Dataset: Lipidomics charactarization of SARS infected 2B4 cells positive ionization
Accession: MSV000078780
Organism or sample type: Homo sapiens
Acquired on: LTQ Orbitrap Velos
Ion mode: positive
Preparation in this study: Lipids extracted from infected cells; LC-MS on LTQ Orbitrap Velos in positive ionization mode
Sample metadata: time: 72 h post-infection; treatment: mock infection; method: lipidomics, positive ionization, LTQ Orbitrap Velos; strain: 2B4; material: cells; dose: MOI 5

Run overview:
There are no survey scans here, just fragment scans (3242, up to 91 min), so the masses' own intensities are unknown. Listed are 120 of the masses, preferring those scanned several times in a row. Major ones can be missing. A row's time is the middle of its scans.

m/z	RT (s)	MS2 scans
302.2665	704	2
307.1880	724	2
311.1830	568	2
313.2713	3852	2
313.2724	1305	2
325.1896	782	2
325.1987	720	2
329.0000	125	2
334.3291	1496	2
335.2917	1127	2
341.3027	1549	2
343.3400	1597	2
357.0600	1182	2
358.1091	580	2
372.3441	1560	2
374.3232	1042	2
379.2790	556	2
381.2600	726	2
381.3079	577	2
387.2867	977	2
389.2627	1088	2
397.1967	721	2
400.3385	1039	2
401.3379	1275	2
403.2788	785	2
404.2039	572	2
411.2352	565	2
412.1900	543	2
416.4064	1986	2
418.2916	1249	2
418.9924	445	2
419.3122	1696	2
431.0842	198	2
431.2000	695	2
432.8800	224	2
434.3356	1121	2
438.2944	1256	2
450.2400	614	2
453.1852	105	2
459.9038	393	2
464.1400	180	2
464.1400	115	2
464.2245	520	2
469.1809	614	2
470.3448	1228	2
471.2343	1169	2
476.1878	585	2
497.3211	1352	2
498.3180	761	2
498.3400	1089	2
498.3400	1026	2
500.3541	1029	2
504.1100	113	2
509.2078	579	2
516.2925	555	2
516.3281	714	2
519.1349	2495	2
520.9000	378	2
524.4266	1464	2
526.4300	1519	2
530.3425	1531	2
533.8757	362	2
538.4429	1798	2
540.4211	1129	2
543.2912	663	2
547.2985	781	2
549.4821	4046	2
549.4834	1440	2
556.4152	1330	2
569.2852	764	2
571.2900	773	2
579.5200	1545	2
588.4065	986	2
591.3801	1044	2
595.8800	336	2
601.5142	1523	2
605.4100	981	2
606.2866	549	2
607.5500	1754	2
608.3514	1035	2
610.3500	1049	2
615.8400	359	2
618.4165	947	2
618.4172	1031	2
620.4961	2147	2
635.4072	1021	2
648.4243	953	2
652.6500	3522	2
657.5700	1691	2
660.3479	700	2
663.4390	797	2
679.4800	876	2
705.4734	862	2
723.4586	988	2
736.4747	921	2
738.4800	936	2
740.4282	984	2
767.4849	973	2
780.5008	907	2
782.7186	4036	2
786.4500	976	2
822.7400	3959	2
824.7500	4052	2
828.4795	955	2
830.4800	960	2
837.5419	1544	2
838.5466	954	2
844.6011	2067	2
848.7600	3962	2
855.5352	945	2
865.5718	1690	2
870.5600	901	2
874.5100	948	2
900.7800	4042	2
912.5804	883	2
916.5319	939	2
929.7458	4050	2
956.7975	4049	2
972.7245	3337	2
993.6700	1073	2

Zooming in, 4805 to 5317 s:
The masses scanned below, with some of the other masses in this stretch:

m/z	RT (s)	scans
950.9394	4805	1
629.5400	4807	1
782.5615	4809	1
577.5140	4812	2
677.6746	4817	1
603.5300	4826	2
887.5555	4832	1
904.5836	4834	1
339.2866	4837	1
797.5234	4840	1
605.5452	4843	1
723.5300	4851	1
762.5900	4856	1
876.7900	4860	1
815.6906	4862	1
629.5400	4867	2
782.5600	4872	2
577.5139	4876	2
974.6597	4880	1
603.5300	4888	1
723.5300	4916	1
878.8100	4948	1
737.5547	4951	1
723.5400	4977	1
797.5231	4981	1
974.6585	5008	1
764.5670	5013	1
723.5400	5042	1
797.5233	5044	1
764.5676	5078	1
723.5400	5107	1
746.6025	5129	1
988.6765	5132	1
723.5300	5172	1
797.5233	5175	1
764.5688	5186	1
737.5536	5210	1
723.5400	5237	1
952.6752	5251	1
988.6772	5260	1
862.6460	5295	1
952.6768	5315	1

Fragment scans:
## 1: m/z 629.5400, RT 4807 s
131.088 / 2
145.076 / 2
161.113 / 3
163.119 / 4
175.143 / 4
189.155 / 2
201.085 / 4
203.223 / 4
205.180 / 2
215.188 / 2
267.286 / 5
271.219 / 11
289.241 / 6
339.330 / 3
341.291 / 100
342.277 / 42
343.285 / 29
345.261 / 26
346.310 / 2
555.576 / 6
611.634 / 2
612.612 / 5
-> Ranked ion formulas (unconfirmed): C36H73N2O6+, score 0.24.

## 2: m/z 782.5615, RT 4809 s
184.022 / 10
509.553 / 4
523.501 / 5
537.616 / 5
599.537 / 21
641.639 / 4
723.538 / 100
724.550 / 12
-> Ion formula C42H82NNaO8P+; adduct and structure open. This scan alone may not settle the call.

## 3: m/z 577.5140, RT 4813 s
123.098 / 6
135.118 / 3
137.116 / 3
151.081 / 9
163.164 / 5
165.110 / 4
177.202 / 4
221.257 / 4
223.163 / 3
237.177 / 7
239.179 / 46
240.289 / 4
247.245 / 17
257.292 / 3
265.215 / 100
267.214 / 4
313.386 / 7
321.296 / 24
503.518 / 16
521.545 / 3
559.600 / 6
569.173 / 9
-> Ion formula probably C37H69O4+.

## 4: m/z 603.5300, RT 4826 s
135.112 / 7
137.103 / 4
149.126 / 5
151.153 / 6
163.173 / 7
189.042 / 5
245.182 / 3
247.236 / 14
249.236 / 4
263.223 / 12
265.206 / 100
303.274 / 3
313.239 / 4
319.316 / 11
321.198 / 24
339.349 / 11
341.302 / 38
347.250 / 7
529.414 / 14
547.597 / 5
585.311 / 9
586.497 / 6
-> Ion formula probably C39H71O4+.

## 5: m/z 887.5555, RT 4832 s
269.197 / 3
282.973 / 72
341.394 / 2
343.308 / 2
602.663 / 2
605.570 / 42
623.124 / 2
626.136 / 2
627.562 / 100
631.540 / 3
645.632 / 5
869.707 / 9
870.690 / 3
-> Ion formula probably C47H84O13P+. This scan alone may not settle the call.

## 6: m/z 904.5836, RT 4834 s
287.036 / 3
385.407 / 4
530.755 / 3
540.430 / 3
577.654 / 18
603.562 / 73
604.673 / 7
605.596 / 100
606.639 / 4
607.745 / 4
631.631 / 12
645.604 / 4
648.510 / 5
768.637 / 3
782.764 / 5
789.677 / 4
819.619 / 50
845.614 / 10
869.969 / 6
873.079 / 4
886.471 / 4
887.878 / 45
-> Probably PI 38:4, C47H83O13P, as [M+NH4]+.

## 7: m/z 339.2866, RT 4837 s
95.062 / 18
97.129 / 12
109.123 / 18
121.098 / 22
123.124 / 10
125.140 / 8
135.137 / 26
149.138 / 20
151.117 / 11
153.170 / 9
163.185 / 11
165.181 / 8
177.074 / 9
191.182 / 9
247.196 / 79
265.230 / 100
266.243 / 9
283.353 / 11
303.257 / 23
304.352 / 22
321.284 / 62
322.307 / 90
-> Ion formula C21H39O3+; adduct and structure open. This scan alone may not settle the call. Much of the strong signal is not assigned to this ion.

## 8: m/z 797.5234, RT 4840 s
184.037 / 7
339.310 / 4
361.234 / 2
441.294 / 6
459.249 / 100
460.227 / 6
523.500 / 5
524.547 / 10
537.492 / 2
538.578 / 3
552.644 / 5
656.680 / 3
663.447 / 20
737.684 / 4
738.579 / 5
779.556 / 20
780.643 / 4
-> Ion formula probably C42H79NaO10P+.

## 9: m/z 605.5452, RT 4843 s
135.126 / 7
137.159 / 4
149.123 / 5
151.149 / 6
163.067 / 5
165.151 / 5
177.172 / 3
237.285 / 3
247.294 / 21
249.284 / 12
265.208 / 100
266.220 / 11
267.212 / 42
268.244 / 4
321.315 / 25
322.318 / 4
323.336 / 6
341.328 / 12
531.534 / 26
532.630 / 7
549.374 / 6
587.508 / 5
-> Ion formula probably C39H73O4+. This scan alone may not settle the call.

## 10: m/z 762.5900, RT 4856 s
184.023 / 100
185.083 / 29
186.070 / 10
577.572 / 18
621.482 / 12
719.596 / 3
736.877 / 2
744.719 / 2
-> Ion formula probably C42H85NO8P+. This scan alone may not settle the call.

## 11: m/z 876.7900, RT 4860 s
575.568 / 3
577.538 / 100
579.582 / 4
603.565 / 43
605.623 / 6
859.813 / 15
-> Ion formula probably C55H106NO6+. This scan alone may not settle the call.

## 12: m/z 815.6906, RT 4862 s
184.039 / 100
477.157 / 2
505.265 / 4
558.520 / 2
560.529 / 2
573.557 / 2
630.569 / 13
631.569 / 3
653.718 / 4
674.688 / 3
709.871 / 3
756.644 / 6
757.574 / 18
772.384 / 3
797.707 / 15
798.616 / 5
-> Ion formula probably C47H96N2O6P+. This scan alone may not settle the call.

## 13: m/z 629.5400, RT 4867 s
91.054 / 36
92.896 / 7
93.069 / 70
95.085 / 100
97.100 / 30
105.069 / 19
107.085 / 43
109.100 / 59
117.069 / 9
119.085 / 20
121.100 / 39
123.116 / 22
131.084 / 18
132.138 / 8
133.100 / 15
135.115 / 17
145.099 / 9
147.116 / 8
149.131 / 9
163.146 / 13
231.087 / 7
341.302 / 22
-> Ranked ion formulas (unconfirmed): C36H73N2O6+, score 0.30. Low-mass fragments fit 121.100 C9H13+, 109.100 C8H13+, 107.085 C8H11+, 95.085 C7H11+, 93.069 C7H9+.

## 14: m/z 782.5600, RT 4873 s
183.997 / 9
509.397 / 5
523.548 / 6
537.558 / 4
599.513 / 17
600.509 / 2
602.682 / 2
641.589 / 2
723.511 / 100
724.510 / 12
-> Ion formula probably C44H81NO8P+. This scan alone may not settle the call.

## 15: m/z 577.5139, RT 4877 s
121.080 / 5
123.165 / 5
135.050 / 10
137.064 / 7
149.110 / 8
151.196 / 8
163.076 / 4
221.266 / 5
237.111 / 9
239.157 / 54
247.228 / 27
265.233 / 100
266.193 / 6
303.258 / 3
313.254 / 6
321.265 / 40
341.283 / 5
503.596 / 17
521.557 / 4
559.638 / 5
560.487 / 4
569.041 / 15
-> Ion formula C37H69O4+; adduct and structure open. This scan alone may not settle the call.

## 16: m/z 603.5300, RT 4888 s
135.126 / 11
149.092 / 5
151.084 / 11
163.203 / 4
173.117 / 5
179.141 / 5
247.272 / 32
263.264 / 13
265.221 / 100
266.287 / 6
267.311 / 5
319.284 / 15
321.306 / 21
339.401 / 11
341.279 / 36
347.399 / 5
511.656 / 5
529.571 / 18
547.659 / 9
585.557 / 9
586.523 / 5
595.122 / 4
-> Ion formula probably C39H71O4+. Much of the strong signal is not assigned to this ion.

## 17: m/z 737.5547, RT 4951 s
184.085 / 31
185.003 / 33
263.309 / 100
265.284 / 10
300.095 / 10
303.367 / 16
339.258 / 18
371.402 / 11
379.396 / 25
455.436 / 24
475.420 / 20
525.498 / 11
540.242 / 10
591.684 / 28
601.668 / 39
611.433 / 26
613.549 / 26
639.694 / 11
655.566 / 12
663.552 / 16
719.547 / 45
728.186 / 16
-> Precursor loses H2O to 719.547, C2H2O3 to 663.552.

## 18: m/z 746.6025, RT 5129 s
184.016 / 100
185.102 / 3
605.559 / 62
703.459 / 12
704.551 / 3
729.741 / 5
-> Ranked ion formulas (unconfirmed): C42H85NO7P+, score 0.27.

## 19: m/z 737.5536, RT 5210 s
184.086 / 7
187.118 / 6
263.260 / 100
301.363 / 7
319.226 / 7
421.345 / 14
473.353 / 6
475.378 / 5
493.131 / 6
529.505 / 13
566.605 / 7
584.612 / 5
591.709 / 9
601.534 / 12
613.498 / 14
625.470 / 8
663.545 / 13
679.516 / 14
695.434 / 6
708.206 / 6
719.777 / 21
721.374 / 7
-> Ranked ion formulas (unconfirmed): C42H78N2O6P+, score 0.11.

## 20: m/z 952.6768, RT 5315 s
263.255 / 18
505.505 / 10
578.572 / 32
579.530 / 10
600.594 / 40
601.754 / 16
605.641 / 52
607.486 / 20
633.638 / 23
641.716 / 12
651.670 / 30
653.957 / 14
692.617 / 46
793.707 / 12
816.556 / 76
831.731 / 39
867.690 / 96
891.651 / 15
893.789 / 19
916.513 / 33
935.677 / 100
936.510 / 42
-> Ion formula probably C50H99NO13P+.

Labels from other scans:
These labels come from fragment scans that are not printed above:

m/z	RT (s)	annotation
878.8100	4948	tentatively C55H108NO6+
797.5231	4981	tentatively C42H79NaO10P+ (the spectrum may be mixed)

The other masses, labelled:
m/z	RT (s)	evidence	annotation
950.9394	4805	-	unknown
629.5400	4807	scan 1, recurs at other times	unknown (perhaps background, or a peak's tail)
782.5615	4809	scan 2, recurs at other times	probably C42H82NNaO8P+ (perhaps background, or a peak's tail)
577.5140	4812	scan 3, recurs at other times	tentatively C37H69O4+ (perhaps background, or a peak's tail)
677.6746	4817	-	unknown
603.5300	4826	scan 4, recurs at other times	tentatively C39H71O4+ (perhaps background, or a peak's tail)
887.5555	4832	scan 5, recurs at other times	tentatively C47H84O13P+ (perhaps background, or a peak's tail)
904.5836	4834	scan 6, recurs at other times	likely PI 38:4, C47H83O13P [M+NH4]+ (perhaps background, or a peak's tail)
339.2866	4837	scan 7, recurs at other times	probably C21H39O3+ (the spectrum may be mixed) (perhaps background, or a peak's tail)
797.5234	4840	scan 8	tentatively C42H79NaO10P+
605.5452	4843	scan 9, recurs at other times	tentatively C39H73O4+ (perhaps background, or a peak's tail)
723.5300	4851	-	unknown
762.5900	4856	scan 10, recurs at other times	tentatively C42H85NO8P+ (perhaps background, or a peak's tail)
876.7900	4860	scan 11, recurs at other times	tentatively C55H106NO6+ (perhaps background, or a peak's tail)
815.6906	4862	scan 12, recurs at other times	tentatively C47H96N2O6P+ (perhaps background, or a peak's tail)
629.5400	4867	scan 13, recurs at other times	unknown (perhaps background, or a peak's tail)
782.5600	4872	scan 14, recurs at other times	tentatively C44H81NO8P+ (perhaps background, or a peak's tail)
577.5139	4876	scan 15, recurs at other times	probably C37H69O4+ (perhaps background, or a peak's tail)
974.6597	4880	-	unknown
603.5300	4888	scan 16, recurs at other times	tentatively C39H71O4+ (the spectrum may be mixed) (perhaps background, or a peak's tail)
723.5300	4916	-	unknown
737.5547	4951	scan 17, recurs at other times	unknown (perhaps background, or a peak's tail)
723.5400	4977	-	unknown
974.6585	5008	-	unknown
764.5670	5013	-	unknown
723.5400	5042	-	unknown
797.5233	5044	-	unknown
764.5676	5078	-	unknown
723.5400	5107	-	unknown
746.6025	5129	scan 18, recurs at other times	unknown (perhaps background, or a peak's tail)
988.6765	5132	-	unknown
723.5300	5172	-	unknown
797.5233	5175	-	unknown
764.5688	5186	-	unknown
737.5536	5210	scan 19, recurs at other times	unknown (perhaps background, or a peak's tail)
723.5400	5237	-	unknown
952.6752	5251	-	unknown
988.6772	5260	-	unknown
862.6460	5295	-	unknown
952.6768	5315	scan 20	tentatively C50H99NO13P+